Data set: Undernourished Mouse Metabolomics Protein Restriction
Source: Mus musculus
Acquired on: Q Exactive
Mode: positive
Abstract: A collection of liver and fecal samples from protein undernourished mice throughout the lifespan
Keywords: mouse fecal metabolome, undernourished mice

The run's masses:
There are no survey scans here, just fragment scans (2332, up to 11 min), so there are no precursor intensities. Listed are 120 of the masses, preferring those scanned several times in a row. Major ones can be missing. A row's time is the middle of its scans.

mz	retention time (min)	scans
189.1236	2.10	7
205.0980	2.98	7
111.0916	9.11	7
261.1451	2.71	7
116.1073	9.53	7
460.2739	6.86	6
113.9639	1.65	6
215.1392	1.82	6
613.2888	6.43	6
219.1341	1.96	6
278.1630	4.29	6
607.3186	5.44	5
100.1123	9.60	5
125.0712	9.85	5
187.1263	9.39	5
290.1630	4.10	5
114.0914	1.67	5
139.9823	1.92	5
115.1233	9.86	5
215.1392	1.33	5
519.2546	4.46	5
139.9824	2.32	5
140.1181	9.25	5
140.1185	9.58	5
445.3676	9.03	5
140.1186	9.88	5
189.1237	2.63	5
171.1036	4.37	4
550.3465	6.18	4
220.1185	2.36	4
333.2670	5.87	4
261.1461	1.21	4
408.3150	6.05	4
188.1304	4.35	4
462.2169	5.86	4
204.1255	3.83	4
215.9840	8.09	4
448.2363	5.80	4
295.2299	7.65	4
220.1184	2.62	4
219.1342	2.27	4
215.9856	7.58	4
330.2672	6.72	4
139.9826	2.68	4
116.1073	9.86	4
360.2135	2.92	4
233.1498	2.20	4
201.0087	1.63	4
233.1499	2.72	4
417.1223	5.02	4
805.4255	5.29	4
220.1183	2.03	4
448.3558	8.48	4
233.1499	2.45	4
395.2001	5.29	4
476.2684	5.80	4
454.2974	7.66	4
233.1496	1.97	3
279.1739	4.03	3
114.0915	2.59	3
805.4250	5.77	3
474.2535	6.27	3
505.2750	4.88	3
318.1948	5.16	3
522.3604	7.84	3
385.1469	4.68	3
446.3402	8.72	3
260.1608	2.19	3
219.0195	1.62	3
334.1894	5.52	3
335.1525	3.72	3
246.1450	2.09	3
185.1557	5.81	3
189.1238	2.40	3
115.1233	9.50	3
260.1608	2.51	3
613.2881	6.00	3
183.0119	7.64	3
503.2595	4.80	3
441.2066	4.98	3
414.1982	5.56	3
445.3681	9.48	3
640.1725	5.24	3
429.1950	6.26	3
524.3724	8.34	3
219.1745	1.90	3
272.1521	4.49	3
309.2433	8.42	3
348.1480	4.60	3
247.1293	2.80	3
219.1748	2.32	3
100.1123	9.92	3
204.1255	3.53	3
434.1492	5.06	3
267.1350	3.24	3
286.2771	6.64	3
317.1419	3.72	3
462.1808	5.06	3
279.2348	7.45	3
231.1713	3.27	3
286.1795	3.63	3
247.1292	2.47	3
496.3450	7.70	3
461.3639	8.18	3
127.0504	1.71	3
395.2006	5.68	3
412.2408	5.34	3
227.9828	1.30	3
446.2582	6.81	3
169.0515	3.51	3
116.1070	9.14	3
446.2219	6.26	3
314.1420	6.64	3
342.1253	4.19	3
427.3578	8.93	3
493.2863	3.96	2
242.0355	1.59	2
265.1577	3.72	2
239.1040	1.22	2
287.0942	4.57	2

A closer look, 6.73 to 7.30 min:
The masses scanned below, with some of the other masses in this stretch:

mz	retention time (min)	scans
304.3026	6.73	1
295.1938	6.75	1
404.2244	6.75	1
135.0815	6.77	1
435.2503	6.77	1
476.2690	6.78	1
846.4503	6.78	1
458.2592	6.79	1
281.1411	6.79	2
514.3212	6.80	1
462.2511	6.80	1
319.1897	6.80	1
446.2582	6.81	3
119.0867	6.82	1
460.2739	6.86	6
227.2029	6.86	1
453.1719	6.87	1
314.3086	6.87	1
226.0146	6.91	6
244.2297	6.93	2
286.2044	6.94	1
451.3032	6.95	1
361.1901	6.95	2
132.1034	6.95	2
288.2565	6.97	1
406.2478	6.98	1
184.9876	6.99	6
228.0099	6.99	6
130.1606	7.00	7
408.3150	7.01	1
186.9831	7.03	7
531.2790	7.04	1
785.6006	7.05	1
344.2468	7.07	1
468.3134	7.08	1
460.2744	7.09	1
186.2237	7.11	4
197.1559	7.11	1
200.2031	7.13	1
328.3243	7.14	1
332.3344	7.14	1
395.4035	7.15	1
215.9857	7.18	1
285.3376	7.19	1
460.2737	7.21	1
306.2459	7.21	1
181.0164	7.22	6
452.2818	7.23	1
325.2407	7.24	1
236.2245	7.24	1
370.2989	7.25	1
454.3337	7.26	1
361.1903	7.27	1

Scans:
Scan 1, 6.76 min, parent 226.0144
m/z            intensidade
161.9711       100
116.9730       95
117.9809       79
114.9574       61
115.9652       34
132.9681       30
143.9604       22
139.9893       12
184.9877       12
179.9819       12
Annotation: Likely inorganic or metal-containing ion. Confidence 0.80.

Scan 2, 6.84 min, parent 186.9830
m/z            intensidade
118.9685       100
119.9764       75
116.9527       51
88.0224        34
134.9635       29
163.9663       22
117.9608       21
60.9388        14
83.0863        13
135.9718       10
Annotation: Likely inorganic or metal-containing ion. Confidence 0.80.

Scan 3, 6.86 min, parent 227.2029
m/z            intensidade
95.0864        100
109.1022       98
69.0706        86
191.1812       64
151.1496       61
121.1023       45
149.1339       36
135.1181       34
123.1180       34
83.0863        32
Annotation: Best ion formula, uncertain: C14H27O2+. A better scan would help confirm this. Confidence 0.89.
Peak formulas, by exact mass:
- 191.1812 C14H23+ (loss of 2 H2O)
- 151.1496 C11H19+ (loss of C3H8O2)
- 149.1339 C11H17+
- 123.1180 C9H15+ (loss of C5H12O2)
- 121.1023 C9H13+
- 109.1022 C8H13+ (loss of C6H14O2)
- 95.0864 C7H11+ (loss of C7H16O2)
- 83.0863 C6H11+ (loss of C8H16O2)
- 69.0706 C5H9+ (loss of C9H18O2)

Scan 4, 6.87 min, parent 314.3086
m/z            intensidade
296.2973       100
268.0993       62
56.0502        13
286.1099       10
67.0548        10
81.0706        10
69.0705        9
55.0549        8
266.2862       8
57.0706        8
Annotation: Best ion formula, uncertain: C19H40NO2+. A better scan would help confirm this. Confidence 0.68.
Peak formulas, by exact mass:
- 296.2973 C19H38NO+ (loss of H2O)
- 266.2862 C18H36N+ (loss of CH4O2)
- 81.0706 C6H9+
- 69.0705 C5H9+
- 67.0548 C5H7+
- 57.0706 C4H9+
- 56.0502 C3H6N+
- 55.0549 C4H7+

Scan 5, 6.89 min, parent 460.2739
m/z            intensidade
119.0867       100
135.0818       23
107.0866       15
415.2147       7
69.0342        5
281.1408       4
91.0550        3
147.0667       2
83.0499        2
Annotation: Best ion formula, uncertain: C26H38NO6+. A better scan would help confirm this. Confidence 0.70.
Peak formulas, by exact mass:
- 415.2147 C24H31O6+ (loss of C2H7N)
- 281.1408 C15H21O5+ (loss of C11H17NO)
- 135.0818 C9H11O+
- 119.0867 C9H11+
- 107.0866 C8H11+
- 69.0342 C4H5O+

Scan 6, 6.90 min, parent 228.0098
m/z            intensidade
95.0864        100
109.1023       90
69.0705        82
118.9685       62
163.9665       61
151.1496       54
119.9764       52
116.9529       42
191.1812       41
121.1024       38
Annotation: Likely inorganic or metal-containing ion. A better scan would help confirm this. Confidence 0.78.

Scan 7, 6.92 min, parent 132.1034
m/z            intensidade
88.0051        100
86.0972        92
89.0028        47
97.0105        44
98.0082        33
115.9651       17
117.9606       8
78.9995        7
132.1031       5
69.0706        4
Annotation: Ion formula C6H14NO2+; adduct and structure open. A better scan would help confirm this. Much of the strong signal is not assigned to this ion.

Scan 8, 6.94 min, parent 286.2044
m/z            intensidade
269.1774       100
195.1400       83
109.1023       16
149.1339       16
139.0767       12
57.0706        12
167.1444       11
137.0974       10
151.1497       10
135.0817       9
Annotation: C15H28NO4+; most likely C15H24O4 as [M+NH4]+. No structure assigned. A better scan would help confirm this. Confidence 0.77.
Peak formulas, by exact mass:
- 269.1774 C15H25O4+ (loss of NH3)
- 195.1400 C12H19O2+ (loss of C3H9NO2)
- 167.1444 C11H19O+ (loss of C4H9NO3)
- 151.1497 C11H19+ (loss of C4H9NO4)
- 149.1339 C11H17+ (loss of C4H11NO4)
- 139.0767 C8H11O2+ (loss of C7H17NO2)
- 137.0974 C9H13O+ (loss of C6H15NO3)
- 135.0817 C9H11O+
- 109.1023 C8H13+ (loss of C7H15NO4)
- 57.0706 C4H9+

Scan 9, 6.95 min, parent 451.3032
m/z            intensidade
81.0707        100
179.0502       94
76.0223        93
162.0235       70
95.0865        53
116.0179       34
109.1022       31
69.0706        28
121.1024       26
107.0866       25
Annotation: By mass alone: 121.1024 C9H13+, 109.1022 C8H13+, 107.0866 C8H11+, 95.0865 C7H11+, 81.0707 C6H9+, 69.0706 C5H9+.

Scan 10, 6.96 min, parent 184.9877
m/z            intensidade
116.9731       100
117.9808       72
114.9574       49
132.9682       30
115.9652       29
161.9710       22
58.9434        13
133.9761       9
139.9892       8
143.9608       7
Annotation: Likely inorganic or metal-containing ion. Confidence 0.80.

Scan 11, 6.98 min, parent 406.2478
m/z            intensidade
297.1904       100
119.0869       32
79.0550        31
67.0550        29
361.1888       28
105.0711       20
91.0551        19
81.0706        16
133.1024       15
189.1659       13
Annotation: Best ion formula, uncertain: C19H36NO8+. The call may need more than this one scan. Confidence 0.54.
Peak formulas, by exact mass:
- 361.1888 C17H29O8+ (loss of C2H7N)
- 297.1904 C13H29O7+ (loss of C6H7NO)
- 189.1659 C14H21+
- 133.1024 C10H13+
- 119.0869 C9H11+
- 105.0711 C8H9+
- 91.0551 C7H7+
- 81.0706 C6H9+
- 79.0550 C6H7+
- 67.0550 C5H7+

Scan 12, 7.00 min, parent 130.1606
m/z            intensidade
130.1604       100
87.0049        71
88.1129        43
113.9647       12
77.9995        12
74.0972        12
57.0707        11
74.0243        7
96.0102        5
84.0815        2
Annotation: Ion formula C8H20N+; adduct and structure open. A better scan would help confirm this.

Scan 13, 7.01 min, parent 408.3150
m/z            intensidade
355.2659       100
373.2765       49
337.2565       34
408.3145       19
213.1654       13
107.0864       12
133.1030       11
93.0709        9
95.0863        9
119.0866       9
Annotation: [M+NH4]+ of C24H38O4; a weak lead is 7alpha-hydroxy-3-oxo-5beta-cholan-24-oate, CC(CCC(=O)O)C1CCC2C3C(O)CC4CC(=O)CCC4(C)C3CCC12C or something close to it. Confidence 0.67.
Peak formulas, by exact mass:
- 408.3145 C24H42NO4+ precursor
- 373.2765 C24H37O3+ (loss of H2O + NH3)
- 355.2659 C24H35O2+ (loss of 2 H2O + NH3)
- 337.2565 C24H33O+
- 213.1654 C16H21+
- 133.1030 C10H13+
- 119.0866 C9H11+
- 107.0864 C8H11+
- 95.0863 C7H11+
- 93.0709 C7H9+

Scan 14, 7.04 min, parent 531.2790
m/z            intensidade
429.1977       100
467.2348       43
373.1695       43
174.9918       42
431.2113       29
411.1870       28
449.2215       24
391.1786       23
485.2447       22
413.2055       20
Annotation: Unassigned.

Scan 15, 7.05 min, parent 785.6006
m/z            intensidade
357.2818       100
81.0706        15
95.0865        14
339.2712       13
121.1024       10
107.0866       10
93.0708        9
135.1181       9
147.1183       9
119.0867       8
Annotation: Best ion formula, uncertain: C48H81O8+. A better scan would help confirm this. Confidence 0.69.
Peak formulas, by exact mass:
- 357.2818 C24H37O2+
- 339.2712 C24H35O+
- 147.1183 C11H15+
- 135.1181 C10H15+
- 121.1024 C9H13+
- 119.0867 C9H11+
- 107.0866 C8H11+
- 95.0865 C7H11+
- 93.0708 C7H9+
- 81.0706 C6H9+

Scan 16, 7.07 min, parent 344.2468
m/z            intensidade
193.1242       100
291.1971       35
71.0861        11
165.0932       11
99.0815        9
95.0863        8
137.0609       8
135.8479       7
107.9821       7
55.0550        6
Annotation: Best ion formula, uncertain: C18H34NO5+. Much of the strong signal is not assigned to this ion.

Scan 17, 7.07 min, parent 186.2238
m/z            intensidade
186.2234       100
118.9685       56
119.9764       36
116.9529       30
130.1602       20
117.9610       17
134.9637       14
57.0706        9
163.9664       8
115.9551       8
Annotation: Ion formula C12H28N+; adduct and structure open. A better scan would help confirm this. Much of the strong signal is not assigned to this ion.

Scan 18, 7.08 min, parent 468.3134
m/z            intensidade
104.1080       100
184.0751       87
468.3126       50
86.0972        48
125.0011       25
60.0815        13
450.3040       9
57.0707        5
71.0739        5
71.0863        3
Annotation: Best ion formula, uncertain: C22H47NO7P+. A better scan would help confirm this. Confidence 0.88.
Peak formulas, by exact mass:
- 468.3126 C22H47NO7P+ precursor
- 450.3040 C22H45NO6P+ (loss of H2O)
- 125.0011 C2H6O4P+
- 104.1080 C5H14NO+
- 86.0972 C5H12N+
- 60.0815 C3H10N+
- 57.0707 C4H9+

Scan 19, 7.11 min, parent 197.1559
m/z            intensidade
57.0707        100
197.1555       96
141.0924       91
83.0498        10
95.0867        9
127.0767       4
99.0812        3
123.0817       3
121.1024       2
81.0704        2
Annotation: C12H21O2+; most likely C12H20O2 as [M+H]+. No structure assigned. A better scan would help confirm this. Confidence 0.75.
Peak formulas, by exact mass:
- 197.1555 C12H21O2+ precursor
- 141.0924 C8H13O2+ (loss of C4H8)
- 95.0867 C7H11+ (loss of C5H10O2)
- 83.0498 C5H7O+ (loss of C7H14O)
- 57.0707 C4H9+ (loss of C8H12O2)
Chance of each structure for C12H20O2 [M+H]+:
- 0.32 2-tert-butyl-5,5-dimethylcyclohexane-1,3-dione, CC1(C)CC(=O)C(C(C)(C)C)C(=O)C1
- 0.04 5,5-dimethyl-3-(2-methylpropoxy)cyclohex-2-en-1-one, CC(C)COC1=CC(=O)CC(C)(C)C1
- 0.64 not listed

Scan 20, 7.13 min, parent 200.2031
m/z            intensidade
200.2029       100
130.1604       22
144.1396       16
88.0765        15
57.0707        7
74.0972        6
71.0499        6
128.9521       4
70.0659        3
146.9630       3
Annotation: C12H26NO+; most likely C12H25NO as [M+H]+. No structure assigned. A better scan would help confirm this. Confidence 0.87.
Peak formulas, by exact mass:
- 200.2029 C12H26NO+ precursor
- 144.1396 C8H18NO+ (loss of C4H8)
- 130.1604 C8H20N+ (loss of C4H6O)
- 88.0765 C4H10NO+ (loss of C8H16)
- 74.0972 C4H12N+ (loss of C8H14O)
- 71.0499 C4H7O+ (loss of C8H19N)
- 70.0659 C4H8N+ (loss of C8H18O)
- 57.0707 C4H9+ (loss of C8H17NO)
Chance of each structure for C12H25NO [M+H]+:
- 0.39 N,N-dibutylbutanamide, CCCCN(CCCC)C(=O)CCC
- 0.61 not listed

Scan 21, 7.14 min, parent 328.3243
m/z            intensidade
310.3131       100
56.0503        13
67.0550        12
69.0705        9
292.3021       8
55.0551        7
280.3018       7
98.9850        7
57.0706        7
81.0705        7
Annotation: C20H42NO2+; most likely C20H41NO2 as [M+H]+. No structure assigned. A better scan would help confirm this. Confidence 0.85.
Peak formulas, by exact mass:
- 310.3131 C20H40NO+ (loss of H2O)
- 292.3021 C20H38N+ (loss of 2 H2O)
- 280.3018 C19H38N+ (loss of CH4O2)
- 81.0705 C6H9+
- 69.0705 C5H9+
- 67.0550 C5H7+
- 57.0706 C4H9+
- 56.0503 C3H6N+
- 55.0551 C4H7+

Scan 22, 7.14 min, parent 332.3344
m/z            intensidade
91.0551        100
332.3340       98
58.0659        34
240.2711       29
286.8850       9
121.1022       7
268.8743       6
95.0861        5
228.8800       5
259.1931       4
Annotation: [M]+ of C23H42N; a weak lead is dodecyl-[(4-ethylphenyl)methyl]-dimethylazanium, CCCCCCCCCCCC[N+](C)(C)Cc1ccc(CC)cc1 or something close to it. Confidence 0.65. Class: Benzene and substituted derivatives. A better scan would help confirm this.
Peak formulas, by exact mass:
- 332.3340 C23H42N+ precursor
- 240.2711 C16H34N+ (loss of C7H8)
- 121.1022 C9H13+
- 95.0861 C7H11+
- 91.0551 C7H7+
- 58.0659 C3H8N+

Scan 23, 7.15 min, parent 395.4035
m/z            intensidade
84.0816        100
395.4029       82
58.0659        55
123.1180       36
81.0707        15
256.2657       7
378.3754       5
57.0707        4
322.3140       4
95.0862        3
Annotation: [M+H]+ of C25H50N2O; a weak lead is N-(2,2,6,6-tetramethylpiperidin-4-yl)hexadecanamide, CCCCCCCCCCCCCCCC(=O)NC1CC(C)(C)NC(C)(C)C1 or something close to it. A better scan would help confirm this. Confidence 0.61.
Peak formulas, by exact mass:
- 395.4029 C25H51N2O+ precursor
- 378.3754 C25H48NO+ (loss of NH3)
- 322.3140 C21H40NO+ (loss of C4H11N)
- 256.2657 C16H34NO+ (loss of C9H17N)
- 123.1180 C9H15+
- 84.0816 C5H10N+
- 81.0707 C6H9+
- 58.0659 C3H8N+
- 57.0707 C4H9+

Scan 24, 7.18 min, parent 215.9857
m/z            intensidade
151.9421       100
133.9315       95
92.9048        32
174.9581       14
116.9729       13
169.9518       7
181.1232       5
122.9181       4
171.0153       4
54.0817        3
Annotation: Likely inorganic or metal-containing ion. Confidence 0.80.

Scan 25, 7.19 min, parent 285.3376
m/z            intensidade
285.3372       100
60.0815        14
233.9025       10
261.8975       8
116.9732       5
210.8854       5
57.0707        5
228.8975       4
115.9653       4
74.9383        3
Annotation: By mass alone: 60.0815 C3H10N+, 57.0707 C4H9+.

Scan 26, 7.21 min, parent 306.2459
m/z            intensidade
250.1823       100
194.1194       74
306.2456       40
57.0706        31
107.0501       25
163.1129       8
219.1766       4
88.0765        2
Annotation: Best ion formula, uncertain: C16H36NO2S+. Confidence 0.59.
Peak formulas, by exact mass:
- 306.2456 C16H36NO2S+ precursor
- 250.1823 C12H28NO2S+ (loss of C4H8)
- 194.1194 C8H20NO2S+ (loss of C8H16)
- 57.0706 C4H9+

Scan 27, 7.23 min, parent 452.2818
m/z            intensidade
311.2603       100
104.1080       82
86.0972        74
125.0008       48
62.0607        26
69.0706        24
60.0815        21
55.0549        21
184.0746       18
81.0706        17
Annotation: Ion formula C21H43NO7P+; adduct and structure open. Confidence 0.94. Class: Glycerophospholipids. A better scan would help confirm this.
Peak formulas, by exact mass:
- 311.2603 C19H35O3+ (loss of C2H8NO4P)
- 125.0008 C2H6O4P+
- 104.1080 C5H14NO+
- 86.0972 C5H12N+
- 81.0706 C6H9+
- 69.0706 C5H9+
- 62.0607 C2H8NO+
- 60.0815 C3H10N+
- 55.0549 C4H7+

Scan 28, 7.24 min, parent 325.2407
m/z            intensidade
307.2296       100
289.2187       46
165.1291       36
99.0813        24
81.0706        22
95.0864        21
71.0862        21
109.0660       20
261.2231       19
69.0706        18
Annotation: Best ion formula, uncertain: C19H33O4+. A better scan would help confirm this. Confidence 0.85.
Peak formulas, by exact mass:
- 307.2296 C19H31O3+ (loss of H2O)
- 289.2187 C19H29O2+ (loss of 2 H2O)
- 261.2231 C18H29O+ (loss of CH2O2 + H2O)
- 165.1291 C11H17O+ (loss of C8H16O3)
- 109.0660 C7H9O+
- 99.0813 C6H11O+
- 95.0864 C7H11+
- 81.0706 C6H9+
- 71.0862 C5H11+
- 69.0706 C5H9+

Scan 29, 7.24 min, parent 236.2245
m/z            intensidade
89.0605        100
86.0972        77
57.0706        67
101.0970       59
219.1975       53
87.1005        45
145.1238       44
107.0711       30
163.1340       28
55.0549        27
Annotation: Best ion formula, uncertain: C12H30NO3+. A better scan would help confirm this. Confidence 0.55.
Peak formulas, by exact mass:
- 219.1975 C12H27O3+ (loss of NH3)
- 163.1340 C8H19O3+ (loss of C4H11N)
- 107.0711 C4H11O3+ (loss of C8H19N)
- 101.0970 C6H13O+
- 57.0706 C4H9+
- 55.0549 C4H7+

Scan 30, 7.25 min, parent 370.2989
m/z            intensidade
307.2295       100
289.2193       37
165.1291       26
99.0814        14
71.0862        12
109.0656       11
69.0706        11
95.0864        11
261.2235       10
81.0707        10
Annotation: C21H40NO4+; most likely C21H36O4 as [M+NH4]+. No structure assigned. Confidence 0.96.
Peak formulas, by exact mass:
- 307.2295 C19H31O3+
- 289.2193 C19H29O2+
- 261.2235 C18H29O+
- 165.1291 C11H17O+
- 109.0656 C7H9O+
- 99.0814 C6H11O+
- 95.0864 C7H11+
- 81.0707 C6H9+
- 71.0862 C5H11+
- 69.0706 C5H9+

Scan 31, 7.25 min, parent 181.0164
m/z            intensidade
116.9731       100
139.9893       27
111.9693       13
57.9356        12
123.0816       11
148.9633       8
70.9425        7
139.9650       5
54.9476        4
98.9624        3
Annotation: Likely inorganic or metal-containing ion. Confidence 0.80.

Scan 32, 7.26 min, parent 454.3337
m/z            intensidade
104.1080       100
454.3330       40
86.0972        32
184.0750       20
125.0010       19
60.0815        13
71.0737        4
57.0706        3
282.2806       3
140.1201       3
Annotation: Likely the lipid LPC O-14:0 (C22H48NO6P, [M+H]+). A better scan would help confirm this. Confidence 0.73.
Peak formulas, by exact mass:
- 454.3330 C22H49NO6P+ precursor
- 125.0010 C2H6O4P+
- 104.1080 C5H14NO+
- 86.0972 C5H12N+
- 60.0815 C3H10N+

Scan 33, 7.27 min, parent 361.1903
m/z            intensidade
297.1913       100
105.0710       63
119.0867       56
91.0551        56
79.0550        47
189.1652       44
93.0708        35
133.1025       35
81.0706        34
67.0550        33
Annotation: By mass alone: 93.0708 C7H9+, 81.0706 C6H9+, 79.0550 C6H7+, 67.0550 C5H7+. Formula candidates: C17H29O8+ 0.16.

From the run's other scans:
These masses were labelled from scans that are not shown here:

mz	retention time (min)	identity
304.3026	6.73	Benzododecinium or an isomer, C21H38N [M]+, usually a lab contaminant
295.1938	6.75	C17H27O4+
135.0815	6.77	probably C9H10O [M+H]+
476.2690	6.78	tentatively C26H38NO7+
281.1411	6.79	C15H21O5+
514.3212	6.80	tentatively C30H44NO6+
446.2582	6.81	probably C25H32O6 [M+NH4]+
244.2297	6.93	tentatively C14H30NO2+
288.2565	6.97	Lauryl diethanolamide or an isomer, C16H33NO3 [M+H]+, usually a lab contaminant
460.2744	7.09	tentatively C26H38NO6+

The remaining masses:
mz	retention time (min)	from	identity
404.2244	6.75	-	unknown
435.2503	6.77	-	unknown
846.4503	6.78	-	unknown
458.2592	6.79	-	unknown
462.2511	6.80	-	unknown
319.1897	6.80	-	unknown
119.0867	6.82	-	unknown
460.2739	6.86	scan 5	tentatively C26H38NO6+
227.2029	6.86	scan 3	tentatively C14H27O2+
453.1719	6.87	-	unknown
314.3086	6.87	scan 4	tentatively C19H40NO2+
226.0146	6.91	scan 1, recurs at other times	probably an inorganic or metal-containing ion (perhaps background, or a peak's tail)
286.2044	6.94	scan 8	probably C15H24O4 [M+NH4]+
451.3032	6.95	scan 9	unknown
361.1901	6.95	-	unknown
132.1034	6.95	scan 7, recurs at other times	probably C6H14NO2+ (the spectrum may be mixed) (perhaps background, or a peak's tail)
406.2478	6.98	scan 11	tentatively C19H36NO8+
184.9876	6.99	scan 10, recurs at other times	probably an inorganic or metal-containing ion (perhaps background, or a peak's tail)
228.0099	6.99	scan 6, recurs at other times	probably an inorganic or metal-containing ion (perhaps background, or a peak's tail)
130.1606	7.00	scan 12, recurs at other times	probably C8H20N+ (perhaps background, or a peak's tail)
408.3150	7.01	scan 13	tentatively 7alpha-hydroxy-3-oxo-5beta-cholan-24-oate or an isomer, C24H38O4 [M+NH4]+
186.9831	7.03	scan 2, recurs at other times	probably an inorganic or metal-containing ion (perhaps background, or a peak's tail)
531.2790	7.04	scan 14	unknown
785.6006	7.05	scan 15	tentatively C48H81O8+
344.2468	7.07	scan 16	tentatively C18H34NO5+ (the spectrum may be mixed)
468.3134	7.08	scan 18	tentatively C22H47NO7P+
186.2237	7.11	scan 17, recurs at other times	probably C12H28N+ (the spectrum may be mixed) (perhaps background, or a peak's tail)
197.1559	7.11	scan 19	probably C12H20O2 [M+H]+
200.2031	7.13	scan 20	probably C12H25NO [M+H]+
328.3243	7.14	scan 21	probably C20H41NO2 [M+H]+
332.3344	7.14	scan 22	tentatively dodecyl-[(4-ethylphenyl)methyl]-dimethylazanium or an isomer, C23H42N [M]+, usually a lab contaminant
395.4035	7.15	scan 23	tentatively N-(2,2,6,6-tetramethylpiperidin-4-yl)hexadecanamide or an isomer, C25H50N2O [M+H]+, usually a lab contaminant
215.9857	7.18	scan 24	probably an inorganic or metal-containing ion
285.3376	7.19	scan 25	unknown
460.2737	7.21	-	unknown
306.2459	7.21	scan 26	tentatively C16H36NO2S+
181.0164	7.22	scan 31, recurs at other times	probably an inorganic or metal-containing ion (perhaps background, or a peak's tail)
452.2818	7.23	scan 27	probably C21H43NO7P+
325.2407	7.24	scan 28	tentatively C19H33O4+
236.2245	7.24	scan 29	tentatively C12H30NO3+
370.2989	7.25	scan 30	probably C21H36O4 [M+NH4]+
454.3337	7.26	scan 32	likely LPC O-14:0, C22H48NO6P [M+H]+
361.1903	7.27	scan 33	unknown